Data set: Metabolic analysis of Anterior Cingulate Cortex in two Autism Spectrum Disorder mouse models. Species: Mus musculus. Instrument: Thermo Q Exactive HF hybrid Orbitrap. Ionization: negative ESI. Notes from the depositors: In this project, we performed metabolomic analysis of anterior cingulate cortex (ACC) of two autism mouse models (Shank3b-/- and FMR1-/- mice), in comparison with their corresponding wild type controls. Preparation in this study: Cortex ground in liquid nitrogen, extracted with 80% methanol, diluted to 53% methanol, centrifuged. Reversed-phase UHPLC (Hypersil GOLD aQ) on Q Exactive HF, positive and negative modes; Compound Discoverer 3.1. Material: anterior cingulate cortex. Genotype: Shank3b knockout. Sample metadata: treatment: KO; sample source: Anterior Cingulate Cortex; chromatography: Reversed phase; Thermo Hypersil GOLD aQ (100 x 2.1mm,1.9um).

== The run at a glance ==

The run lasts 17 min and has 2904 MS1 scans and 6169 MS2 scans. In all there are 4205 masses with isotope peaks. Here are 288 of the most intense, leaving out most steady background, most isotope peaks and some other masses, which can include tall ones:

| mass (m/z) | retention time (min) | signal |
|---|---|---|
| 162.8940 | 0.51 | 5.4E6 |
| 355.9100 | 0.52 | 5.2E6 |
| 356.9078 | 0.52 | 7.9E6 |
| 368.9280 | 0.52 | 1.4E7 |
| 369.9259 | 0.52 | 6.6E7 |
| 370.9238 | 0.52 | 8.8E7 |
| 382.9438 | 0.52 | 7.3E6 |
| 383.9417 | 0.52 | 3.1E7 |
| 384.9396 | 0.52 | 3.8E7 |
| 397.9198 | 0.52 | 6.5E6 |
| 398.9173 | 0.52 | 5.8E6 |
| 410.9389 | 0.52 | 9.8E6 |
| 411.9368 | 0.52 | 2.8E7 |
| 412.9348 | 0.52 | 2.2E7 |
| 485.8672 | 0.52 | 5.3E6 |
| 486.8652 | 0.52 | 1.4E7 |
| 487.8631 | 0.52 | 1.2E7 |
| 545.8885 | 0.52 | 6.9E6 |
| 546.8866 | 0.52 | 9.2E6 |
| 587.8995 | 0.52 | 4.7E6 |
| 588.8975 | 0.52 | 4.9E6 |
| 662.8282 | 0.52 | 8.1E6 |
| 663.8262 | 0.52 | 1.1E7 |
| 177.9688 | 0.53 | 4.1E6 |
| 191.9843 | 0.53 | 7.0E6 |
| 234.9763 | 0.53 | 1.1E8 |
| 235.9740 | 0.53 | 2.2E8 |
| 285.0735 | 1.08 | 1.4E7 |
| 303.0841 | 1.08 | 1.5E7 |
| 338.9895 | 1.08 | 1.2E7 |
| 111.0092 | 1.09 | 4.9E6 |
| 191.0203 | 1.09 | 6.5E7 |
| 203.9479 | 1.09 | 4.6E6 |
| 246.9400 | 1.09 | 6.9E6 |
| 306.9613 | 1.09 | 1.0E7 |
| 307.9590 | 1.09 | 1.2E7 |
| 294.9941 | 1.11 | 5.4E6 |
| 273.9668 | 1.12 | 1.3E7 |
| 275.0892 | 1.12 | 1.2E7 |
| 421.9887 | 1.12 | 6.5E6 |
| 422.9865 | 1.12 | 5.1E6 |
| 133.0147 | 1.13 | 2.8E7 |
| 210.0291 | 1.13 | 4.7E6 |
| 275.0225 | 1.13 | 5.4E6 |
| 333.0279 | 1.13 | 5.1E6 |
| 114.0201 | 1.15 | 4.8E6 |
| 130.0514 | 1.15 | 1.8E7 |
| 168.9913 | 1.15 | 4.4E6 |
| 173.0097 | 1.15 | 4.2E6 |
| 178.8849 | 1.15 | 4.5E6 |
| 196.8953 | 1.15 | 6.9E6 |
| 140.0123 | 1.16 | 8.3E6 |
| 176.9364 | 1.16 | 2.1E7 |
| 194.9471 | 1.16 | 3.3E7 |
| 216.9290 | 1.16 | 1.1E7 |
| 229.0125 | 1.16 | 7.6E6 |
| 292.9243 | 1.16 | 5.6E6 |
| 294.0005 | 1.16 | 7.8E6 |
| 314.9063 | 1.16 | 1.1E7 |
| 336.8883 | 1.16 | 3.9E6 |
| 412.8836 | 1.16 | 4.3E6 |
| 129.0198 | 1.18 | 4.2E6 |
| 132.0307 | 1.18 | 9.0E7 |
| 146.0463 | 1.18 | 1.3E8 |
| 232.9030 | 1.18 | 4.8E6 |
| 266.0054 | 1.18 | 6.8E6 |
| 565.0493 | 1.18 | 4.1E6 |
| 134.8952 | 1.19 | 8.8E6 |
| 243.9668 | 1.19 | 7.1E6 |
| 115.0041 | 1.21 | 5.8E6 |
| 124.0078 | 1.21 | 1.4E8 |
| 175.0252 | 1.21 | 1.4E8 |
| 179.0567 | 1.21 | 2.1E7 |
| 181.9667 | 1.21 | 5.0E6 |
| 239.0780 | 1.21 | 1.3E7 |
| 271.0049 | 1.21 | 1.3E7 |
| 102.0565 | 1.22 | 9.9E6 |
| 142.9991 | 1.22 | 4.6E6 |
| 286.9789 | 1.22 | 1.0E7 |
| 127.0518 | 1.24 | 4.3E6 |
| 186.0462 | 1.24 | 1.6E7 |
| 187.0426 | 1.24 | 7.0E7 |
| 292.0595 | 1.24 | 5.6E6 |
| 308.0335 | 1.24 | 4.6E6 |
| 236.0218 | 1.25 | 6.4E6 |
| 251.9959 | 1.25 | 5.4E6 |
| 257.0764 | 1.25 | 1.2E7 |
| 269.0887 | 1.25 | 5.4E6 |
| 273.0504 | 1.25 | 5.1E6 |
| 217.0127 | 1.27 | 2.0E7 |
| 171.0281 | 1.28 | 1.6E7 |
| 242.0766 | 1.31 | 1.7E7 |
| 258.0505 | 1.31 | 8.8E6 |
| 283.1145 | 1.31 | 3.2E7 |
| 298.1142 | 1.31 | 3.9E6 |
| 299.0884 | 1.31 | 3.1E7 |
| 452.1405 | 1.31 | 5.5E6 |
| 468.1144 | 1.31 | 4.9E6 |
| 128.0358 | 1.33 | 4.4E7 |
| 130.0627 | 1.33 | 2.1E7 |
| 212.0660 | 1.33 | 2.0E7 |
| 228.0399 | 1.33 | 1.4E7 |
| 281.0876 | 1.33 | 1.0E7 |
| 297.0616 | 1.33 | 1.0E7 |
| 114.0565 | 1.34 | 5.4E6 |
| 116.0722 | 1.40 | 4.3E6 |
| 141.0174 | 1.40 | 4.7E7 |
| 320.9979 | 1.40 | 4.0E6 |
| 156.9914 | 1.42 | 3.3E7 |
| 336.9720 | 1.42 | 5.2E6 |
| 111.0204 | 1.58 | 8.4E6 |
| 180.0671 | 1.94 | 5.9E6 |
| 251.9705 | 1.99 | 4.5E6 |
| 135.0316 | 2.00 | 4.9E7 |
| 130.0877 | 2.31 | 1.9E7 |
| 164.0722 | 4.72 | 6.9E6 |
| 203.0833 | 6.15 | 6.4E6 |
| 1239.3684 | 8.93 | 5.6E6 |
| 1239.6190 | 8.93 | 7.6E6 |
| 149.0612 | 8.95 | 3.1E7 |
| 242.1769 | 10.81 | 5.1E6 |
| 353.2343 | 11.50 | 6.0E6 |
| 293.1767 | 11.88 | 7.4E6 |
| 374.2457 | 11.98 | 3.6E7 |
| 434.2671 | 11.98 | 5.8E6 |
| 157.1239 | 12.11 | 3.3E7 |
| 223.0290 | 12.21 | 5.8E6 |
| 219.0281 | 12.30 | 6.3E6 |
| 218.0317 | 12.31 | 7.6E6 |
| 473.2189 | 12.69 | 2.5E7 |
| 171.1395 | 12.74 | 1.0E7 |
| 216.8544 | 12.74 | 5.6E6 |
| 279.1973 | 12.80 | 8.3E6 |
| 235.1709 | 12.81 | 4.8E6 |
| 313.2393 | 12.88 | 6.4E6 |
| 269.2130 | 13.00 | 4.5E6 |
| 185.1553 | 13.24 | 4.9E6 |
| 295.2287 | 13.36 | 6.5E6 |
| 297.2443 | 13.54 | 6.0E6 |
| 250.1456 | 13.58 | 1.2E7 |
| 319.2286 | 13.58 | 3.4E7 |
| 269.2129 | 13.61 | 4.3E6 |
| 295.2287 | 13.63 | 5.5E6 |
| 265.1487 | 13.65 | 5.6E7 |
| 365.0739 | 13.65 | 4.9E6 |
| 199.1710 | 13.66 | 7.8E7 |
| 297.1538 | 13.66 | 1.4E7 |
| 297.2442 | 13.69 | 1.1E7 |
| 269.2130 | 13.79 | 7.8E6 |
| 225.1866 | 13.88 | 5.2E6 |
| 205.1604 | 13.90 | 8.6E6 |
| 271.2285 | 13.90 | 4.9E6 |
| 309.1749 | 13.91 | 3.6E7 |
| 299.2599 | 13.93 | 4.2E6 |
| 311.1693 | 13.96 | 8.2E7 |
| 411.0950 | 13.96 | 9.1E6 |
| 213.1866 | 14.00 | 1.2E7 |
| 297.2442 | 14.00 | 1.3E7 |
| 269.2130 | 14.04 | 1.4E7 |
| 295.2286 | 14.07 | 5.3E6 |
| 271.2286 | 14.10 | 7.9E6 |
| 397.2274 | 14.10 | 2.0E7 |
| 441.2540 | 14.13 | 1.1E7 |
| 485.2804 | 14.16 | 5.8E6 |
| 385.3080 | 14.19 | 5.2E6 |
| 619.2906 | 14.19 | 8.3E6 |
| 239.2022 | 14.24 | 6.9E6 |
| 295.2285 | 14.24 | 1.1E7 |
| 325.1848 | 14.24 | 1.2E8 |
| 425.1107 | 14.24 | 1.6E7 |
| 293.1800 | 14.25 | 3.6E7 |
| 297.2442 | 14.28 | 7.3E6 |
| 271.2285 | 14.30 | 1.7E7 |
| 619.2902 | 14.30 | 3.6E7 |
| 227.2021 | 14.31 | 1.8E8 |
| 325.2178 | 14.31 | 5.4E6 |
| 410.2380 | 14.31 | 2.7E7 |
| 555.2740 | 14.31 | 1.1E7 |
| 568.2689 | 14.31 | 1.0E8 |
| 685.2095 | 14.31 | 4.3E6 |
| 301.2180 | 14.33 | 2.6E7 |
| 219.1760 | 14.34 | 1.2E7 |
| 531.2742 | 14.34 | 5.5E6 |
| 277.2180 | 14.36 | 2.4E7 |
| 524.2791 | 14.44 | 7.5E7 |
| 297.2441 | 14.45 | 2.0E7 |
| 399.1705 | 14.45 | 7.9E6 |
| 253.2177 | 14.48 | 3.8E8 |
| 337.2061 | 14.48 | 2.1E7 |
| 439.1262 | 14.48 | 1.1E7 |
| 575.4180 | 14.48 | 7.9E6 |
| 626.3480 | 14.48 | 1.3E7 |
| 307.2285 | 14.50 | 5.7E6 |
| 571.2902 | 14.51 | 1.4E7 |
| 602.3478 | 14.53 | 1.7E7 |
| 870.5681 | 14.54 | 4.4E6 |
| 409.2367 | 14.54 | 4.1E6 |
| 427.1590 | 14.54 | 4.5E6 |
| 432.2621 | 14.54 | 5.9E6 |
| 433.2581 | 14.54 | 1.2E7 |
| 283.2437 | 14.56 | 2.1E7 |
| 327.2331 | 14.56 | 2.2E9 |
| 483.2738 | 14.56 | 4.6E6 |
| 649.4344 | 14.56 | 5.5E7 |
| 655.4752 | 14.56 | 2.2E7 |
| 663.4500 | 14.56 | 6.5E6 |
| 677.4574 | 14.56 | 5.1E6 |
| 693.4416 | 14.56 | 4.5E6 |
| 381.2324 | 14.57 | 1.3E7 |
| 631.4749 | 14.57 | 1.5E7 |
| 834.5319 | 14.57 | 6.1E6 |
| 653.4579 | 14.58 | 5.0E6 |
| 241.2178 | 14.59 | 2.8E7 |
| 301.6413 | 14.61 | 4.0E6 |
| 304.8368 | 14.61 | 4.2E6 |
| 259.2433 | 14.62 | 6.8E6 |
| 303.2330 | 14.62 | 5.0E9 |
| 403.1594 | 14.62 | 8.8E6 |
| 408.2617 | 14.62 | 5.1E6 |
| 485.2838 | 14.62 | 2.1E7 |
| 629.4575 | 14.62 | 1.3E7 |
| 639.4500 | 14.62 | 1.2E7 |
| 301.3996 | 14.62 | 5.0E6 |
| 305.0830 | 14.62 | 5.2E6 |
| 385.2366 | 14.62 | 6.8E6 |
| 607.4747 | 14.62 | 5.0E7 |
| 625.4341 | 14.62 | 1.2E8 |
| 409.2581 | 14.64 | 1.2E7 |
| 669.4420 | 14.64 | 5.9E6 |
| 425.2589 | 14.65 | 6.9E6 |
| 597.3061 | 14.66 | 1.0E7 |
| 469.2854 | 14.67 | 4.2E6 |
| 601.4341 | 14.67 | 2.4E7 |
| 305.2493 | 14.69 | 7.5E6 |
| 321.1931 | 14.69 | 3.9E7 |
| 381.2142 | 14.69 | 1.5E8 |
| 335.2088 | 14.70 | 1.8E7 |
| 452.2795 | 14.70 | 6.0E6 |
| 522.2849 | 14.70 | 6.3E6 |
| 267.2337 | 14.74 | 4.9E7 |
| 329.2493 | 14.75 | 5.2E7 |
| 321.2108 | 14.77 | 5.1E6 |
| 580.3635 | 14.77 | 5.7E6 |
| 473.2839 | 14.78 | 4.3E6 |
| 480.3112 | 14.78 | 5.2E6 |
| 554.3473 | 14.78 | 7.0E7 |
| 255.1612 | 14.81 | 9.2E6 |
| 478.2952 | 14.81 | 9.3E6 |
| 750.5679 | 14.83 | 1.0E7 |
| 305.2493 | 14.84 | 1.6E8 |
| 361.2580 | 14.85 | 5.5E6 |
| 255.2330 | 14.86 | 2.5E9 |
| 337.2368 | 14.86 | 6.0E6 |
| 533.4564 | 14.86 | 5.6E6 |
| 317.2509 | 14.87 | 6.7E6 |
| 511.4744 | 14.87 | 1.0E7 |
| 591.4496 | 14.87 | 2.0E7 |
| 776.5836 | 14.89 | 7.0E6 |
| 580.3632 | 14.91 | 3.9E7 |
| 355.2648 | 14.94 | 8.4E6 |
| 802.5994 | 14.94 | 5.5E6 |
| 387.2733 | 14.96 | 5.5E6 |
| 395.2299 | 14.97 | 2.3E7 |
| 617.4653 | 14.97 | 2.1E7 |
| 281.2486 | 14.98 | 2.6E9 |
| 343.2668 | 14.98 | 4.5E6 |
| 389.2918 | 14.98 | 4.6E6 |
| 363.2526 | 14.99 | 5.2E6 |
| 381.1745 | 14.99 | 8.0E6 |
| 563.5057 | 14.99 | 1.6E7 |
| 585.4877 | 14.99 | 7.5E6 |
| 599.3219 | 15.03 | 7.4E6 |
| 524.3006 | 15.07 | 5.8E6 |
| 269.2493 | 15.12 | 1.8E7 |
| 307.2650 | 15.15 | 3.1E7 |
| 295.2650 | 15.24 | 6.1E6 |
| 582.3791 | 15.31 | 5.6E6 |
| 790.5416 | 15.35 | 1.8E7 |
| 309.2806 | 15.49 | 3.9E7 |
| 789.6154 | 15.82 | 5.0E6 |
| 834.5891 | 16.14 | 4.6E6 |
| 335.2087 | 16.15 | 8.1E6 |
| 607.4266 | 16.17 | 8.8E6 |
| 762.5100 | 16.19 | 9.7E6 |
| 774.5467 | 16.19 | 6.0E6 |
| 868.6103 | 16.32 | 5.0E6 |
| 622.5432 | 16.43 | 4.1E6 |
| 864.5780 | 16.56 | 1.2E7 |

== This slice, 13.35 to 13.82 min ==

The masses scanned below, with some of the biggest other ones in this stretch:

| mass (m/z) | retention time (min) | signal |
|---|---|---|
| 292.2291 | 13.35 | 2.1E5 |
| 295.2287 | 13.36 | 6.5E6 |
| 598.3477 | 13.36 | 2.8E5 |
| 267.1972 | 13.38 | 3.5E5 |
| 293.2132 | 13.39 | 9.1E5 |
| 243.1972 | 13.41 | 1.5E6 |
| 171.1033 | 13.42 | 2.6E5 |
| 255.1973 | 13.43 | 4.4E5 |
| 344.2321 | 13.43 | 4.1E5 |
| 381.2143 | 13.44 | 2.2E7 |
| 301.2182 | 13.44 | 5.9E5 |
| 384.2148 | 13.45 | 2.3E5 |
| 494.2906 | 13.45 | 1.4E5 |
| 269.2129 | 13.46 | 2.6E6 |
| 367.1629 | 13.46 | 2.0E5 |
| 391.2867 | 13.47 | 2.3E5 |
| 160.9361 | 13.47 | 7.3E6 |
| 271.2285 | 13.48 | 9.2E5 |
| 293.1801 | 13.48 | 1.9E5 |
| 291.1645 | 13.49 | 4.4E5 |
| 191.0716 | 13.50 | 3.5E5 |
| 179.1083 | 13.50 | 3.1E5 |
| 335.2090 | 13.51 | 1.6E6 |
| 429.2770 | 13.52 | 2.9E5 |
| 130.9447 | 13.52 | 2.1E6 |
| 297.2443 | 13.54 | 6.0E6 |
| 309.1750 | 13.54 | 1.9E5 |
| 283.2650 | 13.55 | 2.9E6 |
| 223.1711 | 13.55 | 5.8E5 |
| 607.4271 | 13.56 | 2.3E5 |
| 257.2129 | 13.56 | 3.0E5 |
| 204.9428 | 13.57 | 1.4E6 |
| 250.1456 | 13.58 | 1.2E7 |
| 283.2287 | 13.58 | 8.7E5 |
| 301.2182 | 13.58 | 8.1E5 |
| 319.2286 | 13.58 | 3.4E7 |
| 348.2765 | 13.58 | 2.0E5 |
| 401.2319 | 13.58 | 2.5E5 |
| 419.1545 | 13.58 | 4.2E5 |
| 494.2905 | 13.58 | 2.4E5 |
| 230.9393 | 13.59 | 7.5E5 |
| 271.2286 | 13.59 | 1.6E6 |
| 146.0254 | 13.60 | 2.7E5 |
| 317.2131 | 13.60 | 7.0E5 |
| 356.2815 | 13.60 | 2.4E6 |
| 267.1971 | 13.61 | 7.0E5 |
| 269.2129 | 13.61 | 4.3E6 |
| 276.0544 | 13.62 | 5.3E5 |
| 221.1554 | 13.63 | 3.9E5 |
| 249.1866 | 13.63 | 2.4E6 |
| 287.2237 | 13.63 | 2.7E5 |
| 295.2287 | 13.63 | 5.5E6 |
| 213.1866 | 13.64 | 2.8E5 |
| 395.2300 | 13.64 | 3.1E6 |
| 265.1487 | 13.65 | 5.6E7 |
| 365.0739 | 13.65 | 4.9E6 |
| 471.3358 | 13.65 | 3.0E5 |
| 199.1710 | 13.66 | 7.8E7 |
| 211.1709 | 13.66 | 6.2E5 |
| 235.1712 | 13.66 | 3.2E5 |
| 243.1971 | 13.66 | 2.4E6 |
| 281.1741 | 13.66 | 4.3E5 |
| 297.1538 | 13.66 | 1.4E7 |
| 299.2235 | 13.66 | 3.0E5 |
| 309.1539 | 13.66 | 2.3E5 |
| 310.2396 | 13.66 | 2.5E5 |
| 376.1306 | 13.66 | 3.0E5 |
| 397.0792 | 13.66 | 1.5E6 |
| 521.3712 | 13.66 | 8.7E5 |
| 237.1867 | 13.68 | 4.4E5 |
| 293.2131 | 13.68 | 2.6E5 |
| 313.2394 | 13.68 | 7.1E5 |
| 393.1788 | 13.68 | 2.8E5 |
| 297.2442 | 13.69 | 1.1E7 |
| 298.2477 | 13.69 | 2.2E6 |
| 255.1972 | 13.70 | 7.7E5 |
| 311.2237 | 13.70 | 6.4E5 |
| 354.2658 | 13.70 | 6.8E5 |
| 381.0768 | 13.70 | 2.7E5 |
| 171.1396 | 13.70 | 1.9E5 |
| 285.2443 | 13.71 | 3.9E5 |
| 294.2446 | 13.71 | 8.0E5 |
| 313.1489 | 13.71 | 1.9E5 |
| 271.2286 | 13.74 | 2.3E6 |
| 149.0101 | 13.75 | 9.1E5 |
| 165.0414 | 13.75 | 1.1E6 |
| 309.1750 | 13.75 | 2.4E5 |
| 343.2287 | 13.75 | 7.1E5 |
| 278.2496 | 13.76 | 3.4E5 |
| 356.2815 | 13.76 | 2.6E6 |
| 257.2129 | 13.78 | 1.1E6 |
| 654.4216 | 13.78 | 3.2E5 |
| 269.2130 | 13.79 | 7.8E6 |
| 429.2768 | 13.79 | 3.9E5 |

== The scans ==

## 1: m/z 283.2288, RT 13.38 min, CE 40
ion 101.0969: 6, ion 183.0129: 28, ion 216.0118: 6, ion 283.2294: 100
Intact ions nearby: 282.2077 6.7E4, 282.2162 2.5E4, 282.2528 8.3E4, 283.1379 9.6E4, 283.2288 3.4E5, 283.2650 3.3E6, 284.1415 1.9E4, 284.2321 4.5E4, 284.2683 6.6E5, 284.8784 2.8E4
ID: Tentative composition C17H31O3-. The spectrum may be mixed.

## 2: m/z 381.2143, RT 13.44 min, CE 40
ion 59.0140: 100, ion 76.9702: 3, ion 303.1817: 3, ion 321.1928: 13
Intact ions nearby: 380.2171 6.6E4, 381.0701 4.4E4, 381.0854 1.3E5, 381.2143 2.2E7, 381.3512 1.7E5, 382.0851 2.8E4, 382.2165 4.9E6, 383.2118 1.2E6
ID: Level 4: C17H33O9-.
Fragment ions:
  59.0140 = C2H3O2-
  321.1928 = C15H29O7- (C2H4O2 lost)

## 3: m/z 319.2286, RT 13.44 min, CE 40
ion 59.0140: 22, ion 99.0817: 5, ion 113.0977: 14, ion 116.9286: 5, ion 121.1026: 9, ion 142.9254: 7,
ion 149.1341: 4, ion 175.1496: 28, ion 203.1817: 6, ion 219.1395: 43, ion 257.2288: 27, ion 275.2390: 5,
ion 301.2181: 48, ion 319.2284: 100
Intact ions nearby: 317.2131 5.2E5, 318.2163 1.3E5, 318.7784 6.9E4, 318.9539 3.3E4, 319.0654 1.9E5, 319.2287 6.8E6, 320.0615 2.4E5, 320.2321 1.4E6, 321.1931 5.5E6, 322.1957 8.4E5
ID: A weak lead: FA 20:4;O, C20H32O3, [M-H]-.
Fragment ions:
  59.0140 = C2H3O2-
  99.0817 = C6H11O-
  113.0977 = C7H13O-
  121.1026 = C9H13- (C11H18O3 lost)
  149.1341 = C11H17- (C9H14O3 lost)
  175.1496 = C13H19- (C7H12O3 lost)
  203.1817 = C15H23- (C5H8O3 lost)
  219.1395 = C14H19O2- (C6H12O lost)
  257.2288 = C19H29- (CH2O3 lost)
  275.2390 = C19H31O- (CO2 lost)
  301.2181 = C20H29O2- (H2O lost)
  319.2284 = C20H31O3- (precursor)

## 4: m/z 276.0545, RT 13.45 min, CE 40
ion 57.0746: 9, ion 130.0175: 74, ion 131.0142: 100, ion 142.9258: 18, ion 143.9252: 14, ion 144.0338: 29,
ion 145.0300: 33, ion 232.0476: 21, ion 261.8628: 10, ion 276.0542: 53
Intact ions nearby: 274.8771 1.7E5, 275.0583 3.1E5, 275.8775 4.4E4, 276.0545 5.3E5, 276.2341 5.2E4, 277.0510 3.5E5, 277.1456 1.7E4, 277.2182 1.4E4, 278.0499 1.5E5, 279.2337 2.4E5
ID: Tentative formulas, best first: C13H11ClN3O2- 0.11.

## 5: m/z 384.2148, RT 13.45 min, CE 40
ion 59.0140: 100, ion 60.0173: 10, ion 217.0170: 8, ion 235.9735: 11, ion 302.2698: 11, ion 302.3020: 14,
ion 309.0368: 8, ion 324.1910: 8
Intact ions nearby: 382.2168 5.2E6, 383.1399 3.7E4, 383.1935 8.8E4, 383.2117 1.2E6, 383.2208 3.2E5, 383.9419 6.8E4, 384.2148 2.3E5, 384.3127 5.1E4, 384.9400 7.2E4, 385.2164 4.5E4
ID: Tentative formulas, best first: C18H30N3O6- 0.17. The spectrum may be mixed.

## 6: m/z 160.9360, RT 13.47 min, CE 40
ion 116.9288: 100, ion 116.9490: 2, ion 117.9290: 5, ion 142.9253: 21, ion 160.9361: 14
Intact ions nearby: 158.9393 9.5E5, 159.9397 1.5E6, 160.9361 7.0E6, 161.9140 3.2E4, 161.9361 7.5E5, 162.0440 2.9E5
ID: Likely inorganic or metal-containing ion.

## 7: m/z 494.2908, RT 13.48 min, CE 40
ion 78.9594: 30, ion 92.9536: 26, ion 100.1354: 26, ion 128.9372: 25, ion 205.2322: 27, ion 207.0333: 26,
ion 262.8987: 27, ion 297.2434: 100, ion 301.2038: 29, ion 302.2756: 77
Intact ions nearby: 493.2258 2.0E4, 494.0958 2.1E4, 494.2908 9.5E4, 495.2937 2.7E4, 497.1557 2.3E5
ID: Tentative formulas, best first: C23H45NO8P- 0.69. If right, neutral C23H46NO8P, [M-H]-. Assuming C23H45NO8P-: assigned product ions: 301.2038 C16H29O5-, 297.2434 C18H33O3-, 78.9594 O3P-.

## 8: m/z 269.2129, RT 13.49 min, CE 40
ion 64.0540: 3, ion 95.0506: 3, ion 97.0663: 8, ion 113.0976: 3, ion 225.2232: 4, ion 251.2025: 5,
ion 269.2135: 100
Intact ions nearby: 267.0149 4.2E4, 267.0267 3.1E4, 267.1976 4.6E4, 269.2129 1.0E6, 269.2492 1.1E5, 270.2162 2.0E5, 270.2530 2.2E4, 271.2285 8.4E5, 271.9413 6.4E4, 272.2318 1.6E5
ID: Ion formula C16H29O3-; adduct and structure open.
Fragment ions:
  95.0506 = C6H7O- (C10H22O2 lost)
  97.0663 = C6H9O- (C10H20O2 lost)
  113.0976 = C7H13O- (C9H16O2 lost)
  225.2232 = C15H29O- (CO2 lost)
  251.2025 = C16H27O2- (H2O lost)
  269.2135 = C16H29O3- (precursor)

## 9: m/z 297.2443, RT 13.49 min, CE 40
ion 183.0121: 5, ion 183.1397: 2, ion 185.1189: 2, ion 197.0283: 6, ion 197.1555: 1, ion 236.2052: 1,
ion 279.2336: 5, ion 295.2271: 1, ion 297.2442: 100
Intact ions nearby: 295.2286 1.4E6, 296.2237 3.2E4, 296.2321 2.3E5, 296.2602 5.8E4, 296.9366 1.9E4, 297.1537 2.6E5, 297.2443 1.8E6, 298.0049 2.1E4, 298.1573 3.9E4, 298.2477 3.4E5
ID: Ion formula C18H33O3-; adduct and structure open.

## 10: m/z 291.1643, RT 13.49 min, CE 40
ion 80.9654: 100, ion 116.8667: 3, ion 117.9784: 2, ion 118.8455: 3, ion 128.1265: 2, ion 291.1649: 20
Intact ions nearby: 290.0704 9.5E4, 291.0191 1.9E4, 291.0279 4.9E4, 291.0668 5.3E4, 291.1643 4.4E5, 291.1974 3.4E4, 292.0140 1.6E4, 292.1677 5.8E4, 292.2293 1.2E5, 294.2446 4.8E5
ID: Ion formula C14H27O4S-; adduct and structure open.
Fragment ions:
  80.9654 = HO3S-
  291.1649 = C14H27O4S- (precursor)

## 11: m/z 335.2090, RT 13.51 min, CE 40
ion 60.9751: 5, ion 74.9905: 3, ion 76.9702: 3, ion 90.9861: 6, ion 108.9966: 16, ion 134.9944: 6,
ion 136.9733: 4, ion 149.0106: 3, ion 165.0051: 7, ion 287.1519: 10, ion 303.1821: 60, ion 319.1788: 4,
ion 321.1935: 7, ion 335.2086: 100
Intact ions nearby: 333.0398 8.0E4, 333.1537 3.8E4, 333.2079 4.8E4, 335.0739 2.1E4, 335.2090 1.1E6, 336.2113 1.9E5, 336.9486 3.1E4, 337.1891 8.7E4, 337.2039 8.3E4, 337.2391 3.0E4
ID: Neutral losses: CH4O to 303.1821. Tentative formulas, best first: C16H31O7- 0.85. If right, neutral C16H32O7, [M-H]-. Assuming C16H31O7-: assigned product ions: 321.1935 C15H29O7-, 303.1821 C15H27O6-, 287.1519 C14H23O6-, 165.0051 C4H5O7-, 149.0106 C4H5O6-, 134.9944 C3H3O6-.

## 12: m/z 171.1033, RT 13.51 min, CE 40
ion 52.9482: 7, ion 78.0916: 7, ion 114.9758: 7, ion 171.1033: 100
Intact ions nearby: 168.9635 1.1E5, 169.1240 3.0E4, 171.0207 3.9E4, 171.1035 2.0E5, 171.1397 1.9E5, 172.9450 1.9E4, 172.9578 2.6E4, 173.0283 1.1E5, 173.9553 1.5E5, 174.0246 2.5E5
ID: Tentative composition C9H15O3-. The spectrum may be mixed.

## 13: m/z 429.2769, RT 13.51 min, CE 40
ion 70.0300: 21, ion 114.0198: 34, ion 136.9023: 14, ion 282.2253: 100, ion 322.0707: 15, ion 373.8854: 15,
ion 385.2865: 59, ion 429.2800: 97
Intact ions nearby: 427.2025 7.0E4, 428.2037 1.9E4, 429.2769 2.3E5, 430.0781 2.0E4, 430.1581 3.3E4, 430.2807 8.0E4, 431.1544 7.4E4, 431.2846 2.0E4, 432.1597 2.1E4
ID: Neutral losses: CO2 to 385.2865.

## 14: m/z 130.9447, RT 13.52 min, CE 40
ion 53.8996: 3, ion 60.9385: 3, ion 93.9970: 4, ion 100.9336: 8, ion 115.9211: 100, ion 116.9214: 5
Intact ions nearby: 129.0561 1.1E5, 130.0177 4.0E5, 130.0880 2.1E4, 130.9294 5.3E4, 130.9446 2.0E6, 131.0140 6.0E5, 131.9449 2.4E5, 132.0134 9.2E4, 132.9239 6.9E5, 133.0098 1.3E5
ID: Likely inorganic or metal-containing ion.

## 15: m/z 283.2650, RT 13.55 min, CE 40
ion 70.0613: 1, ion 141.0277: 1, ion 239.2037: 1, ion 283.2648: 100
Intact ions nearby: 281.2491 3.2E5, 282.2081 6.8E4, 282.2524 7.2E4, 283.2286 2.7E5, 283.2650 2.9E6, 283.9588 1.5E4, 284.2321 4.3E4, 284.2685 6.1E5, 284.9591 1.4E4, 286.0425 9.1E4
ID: Ion formula C18H35O2-; adduct and structure open. This scan alone may not settle the call.

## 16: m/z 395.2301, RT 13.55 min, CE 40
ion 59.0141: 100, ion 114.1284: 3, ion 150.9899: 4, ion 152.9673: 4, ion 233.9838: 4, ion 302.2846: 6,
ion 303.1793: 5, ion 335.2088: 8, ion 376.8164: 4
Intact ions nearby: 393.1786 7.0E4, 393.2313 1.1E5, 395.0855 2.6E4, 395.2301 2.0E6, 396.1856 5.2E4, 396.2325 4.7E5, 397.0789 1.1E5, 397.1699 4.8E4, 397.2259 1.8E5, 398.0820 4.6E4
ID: Tentative formulas, best first: C18H35O9- 0.67. Assuming C18H35O9-: fragments: 335.2088 C16H31O7-, 59.0141 C2H3O2-.

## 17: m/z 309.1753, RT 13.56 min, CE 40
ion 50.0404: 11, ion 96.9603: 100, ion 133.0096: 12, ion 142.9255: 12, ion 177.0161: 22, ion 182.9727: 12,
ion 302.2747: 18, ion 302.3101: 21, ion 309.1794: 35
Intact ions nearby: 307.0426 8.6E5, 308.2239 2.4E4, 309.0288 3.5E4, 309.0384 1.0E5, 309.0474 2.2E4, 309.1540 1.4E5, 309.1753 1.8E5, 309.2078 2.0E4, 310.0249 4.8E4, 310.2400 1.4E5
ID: Tentative composition C14H29O5S-. Another ion of the same compound would help confirm this. The spectrum may be mixed.

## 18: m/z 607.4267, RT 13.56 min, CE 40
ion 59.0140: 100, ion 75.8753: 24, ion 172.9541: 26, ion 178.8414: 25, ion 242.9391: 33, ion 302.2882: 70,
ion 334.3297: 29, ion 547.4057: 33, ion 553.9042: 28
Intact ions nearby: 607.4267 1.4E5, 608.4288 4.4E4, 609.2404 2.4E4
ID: Neutral losses: C2H4O2 to 547.4057.

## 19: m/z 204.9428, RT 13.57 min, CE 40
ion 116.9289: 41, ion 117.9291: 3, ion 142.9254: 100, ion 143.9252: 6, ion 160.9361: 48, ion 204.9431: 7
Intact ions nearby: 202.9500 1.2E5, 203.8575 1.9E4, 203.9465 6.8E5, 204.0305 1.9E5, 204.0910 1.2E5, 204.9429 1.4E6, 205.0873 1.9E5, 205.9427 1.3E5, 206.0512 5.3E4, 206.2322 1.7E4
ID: Likely inorganic or metal-containing ion.

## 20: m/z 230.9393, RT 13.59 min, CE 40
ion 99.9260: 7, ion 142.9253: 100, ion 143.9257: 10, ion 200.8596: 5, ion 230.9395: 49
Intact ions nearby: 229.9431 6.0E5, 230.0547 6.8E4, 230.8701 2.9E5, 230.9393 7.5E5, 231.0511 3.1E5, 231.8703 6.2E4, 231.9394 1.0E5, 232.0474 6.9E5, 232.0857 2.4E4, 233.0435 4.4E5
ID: Likely inorganic or metal-containing ion.

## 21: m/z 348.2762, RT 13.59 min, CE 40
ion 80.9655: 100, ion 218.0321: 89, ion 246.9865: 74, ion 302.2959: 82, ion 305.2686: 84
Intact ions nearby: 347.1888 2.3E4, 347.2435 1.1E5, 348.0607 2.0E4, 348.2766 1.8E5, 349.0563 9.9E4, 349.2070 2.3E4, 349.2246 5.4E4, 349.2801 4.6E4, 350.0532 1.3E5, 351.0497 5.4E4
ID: Tentative composition C18H38NO5-. This scan alone may not settle the call. Much of the strong signal is not assigned to this ion.

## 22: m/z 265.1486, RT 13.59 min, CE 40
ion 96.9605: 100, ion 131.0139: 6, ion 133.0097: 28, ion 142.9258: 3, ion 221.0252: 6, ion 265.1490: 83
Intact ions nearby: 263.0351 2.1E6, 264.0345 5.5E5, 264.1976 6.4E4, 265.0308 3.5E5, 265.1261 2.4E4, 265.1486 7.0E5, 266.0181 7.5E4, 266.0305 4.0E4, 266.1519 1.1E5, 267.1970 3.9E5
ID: Likely Dodecyl sulfate, CCCCCCCCCCCCOS(=O)(=O)O or a close isomer (C12H26O4S, [M-H]-). This scan alone may not settle the call.
Fragment ions:
  96.9605 = HO4S- (C12H24 lost)
  265.1490 = C12H25O4S- (precursor)

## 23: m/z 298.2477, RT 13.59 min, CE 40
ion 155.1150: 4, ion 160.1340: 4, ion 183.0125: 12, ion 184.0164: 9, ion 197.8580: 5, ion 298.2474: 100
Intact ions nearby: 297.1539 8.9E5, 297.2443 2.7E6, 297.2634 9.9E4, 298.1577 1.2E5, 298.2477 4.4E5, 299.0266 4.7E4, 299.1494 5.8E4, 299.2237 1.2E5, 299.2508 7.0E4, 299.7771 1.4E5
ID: Ion formula C18H33O3-; adduct and structure open. What was isolated is the M+1 isotope of that ion.

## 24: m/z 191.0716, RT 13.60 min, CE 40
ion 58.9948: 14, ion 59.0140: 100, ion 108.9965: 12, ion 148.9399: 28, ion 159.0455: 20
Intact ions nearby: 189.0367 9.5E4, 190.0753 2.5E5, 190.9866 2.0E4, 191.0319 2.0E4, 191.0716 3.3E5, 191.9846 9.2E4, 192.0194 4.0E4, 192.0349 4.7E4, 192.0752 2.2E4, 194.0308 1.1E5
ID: Neutral losses: CH4O to 159.0455. Tentative formulas, best first: C11H11O3- 0.62. If right, neutral C11H12O3, [M-H]-. Assuming C11H11O3-: assigned product ions: 159.0455 C10H7O2-, 59.0140 C2H3O2-.

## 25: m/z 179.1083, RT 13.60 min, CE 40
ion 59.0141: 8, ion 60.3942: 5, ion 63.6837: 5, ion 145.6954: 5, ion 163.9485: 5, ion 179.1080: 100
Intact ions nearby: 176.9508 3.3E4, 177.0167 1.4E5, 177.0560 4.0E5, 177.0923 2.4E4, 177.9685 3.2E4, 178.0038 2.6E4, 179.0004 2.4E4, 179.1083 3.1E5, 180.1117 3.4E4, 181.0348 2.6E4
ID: Ion formula C11H15O2-; adduct and structure open. This scan alone may not settle the call.

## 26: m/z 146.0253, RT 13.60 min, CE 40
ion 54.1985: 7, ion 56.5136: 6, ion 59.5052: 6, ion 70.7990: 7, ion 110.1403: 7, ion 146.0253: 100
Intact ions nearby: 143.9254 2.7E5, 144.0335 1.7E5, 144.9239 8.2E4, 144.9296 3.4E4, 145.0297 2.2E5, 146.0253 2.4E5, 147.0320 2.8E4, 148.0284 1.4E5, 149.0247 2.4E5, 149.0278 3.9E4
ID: Tentative composition C8H4NO2-. This scan alone may not settle the call.

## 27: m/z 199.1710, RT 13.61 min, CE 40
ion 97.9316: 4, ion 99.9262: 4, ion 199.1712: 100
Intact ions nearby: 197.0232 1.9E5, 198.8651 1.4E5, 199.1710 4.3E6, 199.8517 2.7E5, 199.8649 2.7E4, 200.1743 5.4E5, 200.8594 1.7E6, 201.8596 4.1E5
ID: Ion formula C12H23O2-; adduct and structure open.

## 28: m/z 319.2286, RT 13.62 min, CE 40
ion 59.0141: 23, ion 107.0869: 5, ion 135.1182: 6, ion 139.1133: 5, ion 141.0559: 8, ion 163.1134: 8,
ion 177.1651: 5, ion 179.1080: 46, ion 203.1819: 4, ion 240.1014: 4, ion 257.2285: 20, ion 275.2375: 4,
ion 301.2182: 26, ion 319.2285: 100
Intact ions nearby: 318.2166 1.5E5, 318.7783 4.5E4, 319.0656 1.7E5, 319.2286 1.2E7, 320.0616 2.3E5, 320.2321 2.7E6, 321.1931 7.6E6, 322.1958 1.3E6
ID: [M-H]- of FA 20:4;O, C20H32O3; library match, given at the level the spectrum supports.
Fragment ions:
  59.0141 = C2H3O2-
  107.0869 = C8H11-
  135.1182 = C10H15- (C10H16O3 lost)
  139.1133 = C9H15O- (C11H16O2 lost)
  163.1134 = C11H15O- (C9H16O2 lost)
  179.1080 = C11H15O2- (C9H16O lost)
  203.1819 = C15H23- (C5H8O3 lost)
  257.2285 = C19H29- (CH2O3 lost)
  301.2182 = C20H29O2- (H2O lost)
  319.2285 = C20H31O3- (precursor)

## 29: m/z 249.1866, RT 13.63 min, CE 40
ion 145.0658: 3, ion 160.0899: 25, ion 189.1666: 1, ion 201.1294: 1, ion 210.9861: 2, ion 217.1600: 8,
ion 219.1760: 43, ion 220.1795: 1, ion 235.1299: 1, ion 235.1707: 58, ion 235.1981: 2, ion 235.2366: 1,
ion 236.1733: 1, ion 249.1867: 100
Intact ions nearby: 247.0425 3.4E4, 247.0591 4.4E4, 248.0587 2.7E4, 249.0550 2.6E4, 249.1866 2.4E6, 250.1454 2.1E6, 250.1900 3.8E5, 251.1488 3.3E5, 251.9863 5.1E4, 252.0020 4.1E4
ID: Likely formula C16H26O2 ([M-H]-, ion C16H25O2-).
Fragment ions:
  160.0899 = C11H12O-•
  217.1600 = C15H21O- (CH4O lost)
  219.1760 = C15H23O- (CH2O lost)
  235.1707 = C15H23O2- (CH2 lost)
  249.1867 = C16H25O2- (precursor)
Possible structures for C16H26O2 [M-H]- (probability):
  2,6-ditert-butyl-4-(methoxymethyl)phenol, COCc1cc(C(C)(C)C)c(O)c(C(C)(C)C)c1: 0.24
  4-(methoxymethyl)-2,6-bis(2-methylpropyl)phenol, COCc1cc(CC(C)C)c(O)c(CC(C)C)c1: 0.06
  Cc1cc(C(C)(C)CC(C)(C)C)cc(CO)c1O: 0.06
  2,6-di(butan-2-yl)-4-(methoxymethyl)phenol, CCC(C)c1cc(COC)cc(C(C)CC)c1O: 0.04
  not listed: 0.60

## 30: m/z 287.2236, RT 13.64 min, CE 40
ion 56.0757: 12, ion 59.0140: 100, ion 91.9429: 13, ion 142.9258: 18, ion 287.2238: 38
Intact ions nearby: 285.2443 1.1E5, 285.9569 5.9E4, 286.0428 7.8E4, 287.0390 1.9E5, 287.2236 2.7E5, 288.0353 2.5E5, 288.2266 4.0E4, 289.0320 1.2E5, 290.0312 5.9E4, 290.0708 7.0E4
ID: Ion formula C16H31O4-; adduct and structure open.
Fragment ions:
  59.0140 = C2H3O2-
  287.2238 = C16H31O4- (precursor)

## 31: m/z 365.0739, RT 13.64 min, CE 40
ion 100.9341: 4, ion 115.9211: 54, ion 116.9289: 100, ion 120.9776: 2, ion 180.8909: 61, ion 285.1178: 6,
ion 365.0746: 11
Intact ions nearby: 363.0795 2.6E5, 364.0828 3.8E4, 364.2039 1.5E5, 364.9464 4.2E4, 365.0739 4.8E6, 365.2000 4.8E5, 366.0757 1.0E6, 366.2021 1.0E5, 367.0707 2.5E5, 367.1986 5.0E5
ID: Likely inorganic or metal-containing ion.

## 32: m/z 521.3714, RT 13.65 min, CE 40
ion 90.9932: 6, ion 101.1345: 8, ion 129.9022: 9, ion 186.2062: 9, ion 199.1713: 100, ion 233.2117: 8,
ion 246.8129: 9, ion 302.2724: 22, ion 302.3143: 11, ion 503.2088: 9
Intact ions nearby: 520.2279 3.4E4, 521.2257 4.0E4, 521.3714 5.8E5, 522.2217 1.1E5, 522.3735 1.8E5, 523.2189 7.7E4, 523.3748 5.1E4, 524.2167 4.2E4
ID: Tentative formulas, best first: C27H53O9- 0.42.

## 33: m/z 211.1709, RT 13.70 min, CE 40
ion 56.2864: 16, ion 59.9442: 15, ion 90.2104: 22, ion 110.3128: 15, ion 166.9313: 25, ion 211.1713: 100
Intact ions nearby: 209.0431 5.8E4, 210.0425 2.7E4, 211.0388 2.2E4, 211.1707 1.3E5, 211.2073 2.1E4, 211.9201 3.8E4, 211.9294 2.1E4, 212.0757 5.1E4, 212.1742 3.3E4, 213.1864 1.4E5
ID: Ion formula C13H23O2-; adduct and structure open. This scan alone may not settle the call.

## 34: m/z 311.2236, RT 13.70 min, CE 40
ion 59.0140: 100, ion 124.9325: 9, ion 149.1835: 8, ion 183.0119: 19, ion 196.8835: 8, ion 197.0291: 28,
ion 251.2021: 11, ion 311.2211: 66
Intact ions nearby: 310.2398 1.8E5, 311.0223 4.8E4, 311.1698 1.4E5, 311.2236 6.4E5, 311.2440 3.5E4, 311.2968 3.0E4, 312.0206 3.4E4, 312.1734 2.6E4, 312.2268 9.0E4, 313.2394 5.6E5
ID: Neutral losses: C2H4O2 to 251.2021. Tentative formulas, best first: C18H31O4- 0.52. If right, neutral C18H32O4, [M-H]-. Assuming C18H31O4-: fragments: 251.2021 C16H27O2-, 59.0140 C2H3O2-.

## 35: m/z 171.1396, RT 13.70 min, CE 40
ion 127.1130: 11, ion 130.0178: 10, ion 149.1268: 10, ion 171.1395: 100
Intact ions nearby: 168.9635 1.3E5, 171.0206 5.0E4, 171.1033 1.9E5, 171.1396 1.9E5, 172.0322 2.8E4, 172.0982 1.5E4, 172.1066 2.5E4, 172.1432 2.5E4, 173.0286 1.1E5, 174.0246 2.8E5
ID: Likely formula C10H20O2 ([M-H]-, ion C10H19O2-). The spectrum may be mixed.

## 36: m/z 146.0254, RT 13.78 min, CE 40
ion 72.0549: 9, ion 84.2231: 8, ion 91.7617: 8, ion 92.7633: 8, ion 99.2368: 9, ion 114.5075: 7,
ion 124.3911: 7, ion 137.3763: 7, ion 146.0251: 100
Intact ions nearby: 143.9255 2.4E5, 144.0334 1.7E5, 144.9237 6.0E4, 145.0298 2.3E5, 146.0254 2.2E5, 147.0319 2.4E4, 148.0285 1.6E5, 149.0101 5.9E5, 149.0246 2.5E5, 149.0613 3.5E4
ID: Tentative composition C8H4NO2-. This scan alone may not settle the call.

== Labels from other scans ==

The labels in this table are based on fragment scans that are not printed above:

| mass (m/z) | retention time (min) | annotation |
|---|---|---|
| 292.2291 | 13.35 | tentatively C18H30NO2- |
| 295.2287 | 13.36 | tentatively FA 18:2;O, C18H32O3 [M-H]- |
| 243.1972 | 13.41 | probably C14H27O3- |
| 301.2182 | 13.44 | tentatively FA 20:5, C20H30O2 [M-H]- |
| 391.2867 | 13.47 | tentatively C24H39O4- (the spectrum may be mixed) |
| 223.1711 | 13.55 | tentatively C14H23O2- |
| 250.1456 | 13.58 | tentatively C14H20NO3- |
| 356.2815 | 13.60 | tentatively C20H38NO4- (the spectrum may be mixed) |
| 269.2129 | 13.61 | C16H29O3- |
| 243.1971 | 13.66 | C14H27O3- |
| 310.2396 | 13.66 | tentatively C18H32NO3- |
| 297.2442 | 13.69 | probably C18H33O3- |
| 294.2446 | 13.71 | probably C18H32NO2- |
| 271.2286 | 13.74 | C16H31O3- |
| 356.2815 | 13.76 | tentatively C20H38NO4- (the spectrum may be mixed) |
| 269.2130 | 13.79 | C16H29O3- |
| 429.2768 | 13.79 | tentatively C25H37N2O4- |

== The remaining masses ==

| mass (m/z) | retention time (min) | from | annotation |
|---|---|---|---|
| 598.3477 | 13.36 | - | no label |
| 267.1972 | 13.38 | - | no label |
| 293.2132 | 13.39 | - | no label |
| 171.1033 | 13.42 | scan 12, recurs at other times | tentatively C9H15O3- (the spectrum may be mixed) (perhaps background, or a peak's tail) |
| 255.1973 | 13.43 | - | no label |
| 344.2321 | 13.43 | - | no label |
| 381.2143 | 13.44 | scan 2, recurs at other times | C17H33O9- (perhaps background, or a peak's tail) |
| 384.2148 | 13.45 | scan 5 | no label |
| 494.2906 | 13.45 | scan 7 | no label |
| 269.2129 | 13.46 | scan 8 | C16H29O3- |
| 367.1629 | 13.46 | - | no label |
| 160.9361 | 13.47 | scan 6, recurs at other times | probably an inorganic or metal-containing ion (perhaps background, or a peak's tail) |
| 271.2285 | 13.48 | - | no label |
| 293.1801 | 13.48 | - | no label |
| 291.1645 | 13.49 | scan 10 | C14H27O4S- |
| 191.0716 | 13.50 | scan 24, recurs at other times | no label (perhaps background, or a peak's tail) |
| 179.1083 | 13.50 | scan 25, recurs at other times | probably C11H15O2- (perhaps background, or a peak's tail) |
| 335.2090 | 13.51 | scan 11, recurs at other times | no label (perhaps background, or a peak's tail) |
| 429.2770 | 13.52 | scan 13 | no label |
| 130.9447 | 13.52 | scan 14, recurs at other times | probably an inorganic or metal-containing ion (perhaps background, or a peak's tail) |
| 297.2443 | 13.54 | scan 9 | probably C18H33O3- |
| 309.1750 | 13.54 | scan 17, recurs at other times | tentatively C14H29O5S- (the spectrum may be mixed) (perhaps background, or a peak's tail) |
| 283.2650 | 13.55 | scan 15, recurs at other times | probably C18H35O2- (perhaps background, or a peak's tail) |
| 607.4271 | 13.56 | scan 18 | no label |
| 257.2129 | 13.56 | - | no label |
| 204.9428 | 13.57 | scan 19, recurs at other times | probably an inorganic or metal-containing ion (perhaps background, or a peak's tail) |
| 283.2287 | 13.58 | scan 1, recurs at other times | tentatively C17H31O3- (the spectrum may be mixed) (perhaps background, or a peak's tail) |
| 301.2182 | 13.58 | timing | probably [M-H-H2O]- of the molecule that gives 319.2286 (putatively FA 20:4;O) |
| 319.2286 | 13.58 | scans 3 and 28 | putatively FA 20:4;O, C20H32O3 [M-H]- |
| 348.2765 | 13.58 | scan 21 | tentatively C18H38NO5- (the spectrum may be mixed) |
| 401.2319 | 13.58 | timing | probably [M-H+CH3COONa]- of the molecule that gives 319.2286 (putatively FA 20:4;O) |
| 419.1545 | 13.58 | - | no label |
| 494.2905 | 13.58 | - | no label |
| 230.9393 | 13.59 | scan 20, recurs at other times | probably an inorganic or metal-containing ion (perhaps background, or a peak's tail) |
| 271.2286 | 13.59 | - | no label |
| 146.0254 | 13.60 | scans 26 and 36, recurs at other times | tentatively C8H4NO2- (perhaps background, or a peak's tail) |
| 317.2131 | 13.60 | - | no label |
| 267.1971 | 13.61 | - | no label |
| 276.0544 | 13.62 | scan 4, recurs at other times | no label (perhaps background, or a peak's tail) |
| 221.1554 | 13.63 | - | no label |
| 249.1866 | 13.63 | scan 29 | probably C16H26O2 [M-H]- |
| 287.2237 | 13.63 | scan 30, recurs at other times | C16H31O4- (perhaps background, or a peak's tail) |
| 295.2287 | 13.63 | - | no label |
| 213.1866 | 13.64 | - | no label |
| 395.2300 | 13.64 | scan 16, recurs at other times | no label (perhaps background, or a peak's tail) |
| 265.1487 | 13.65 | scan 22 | likely Dodecyl sulfate or an isomer, C12H26O4S [M-H]-, usually a lab contaminant |
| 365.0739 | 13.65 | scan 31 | probably an inorganic or metal-containing ion |
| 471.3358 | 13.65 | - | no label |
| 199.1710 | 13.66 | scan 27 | probably C12H23O2- |
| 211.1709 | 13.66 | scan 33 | probably C13H23O2- |
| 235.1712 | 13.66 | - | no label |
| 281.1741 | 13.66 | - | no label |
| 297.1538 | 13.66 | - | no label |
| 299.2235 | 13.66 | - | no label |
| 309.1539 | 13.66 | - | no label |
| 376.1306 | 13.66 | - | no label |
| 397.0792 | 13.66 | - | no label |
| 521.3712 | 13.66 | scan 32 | no label |
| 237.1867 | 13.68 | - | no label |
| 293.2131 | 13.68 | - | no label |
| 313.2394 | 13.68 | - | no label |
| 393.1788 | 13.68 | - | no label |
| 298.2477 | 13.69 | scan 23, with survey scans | probably an isotope peak of 297.2442 |
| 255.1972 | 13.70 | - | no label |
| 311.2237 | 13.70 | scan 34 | no label |
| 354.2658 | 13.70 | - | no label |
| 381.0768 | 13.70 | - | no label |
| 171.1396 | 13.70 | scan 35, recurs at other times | probably C10H20O2 [M-H]- (the spectrum may be mixed) (perhaps background, or a peak's tail) |
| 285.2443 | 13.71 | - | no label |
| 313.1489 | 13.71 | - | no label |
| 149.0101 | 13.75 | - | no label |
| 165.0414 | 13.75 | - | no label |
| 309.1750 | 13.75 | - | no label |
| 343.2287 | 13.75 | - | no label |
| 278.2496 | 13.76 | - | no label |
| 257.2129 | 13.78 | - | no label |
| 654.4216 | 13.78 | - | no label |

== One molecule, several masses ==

- At 13.58 min, 3 masses probably come from one molecule, putatively FA 20:4;O (C20H32O3): 319.2286 [M-H]-, 401.2319 [M-H+CH3COONa]- and 301.2182 [M-H-H2O]-.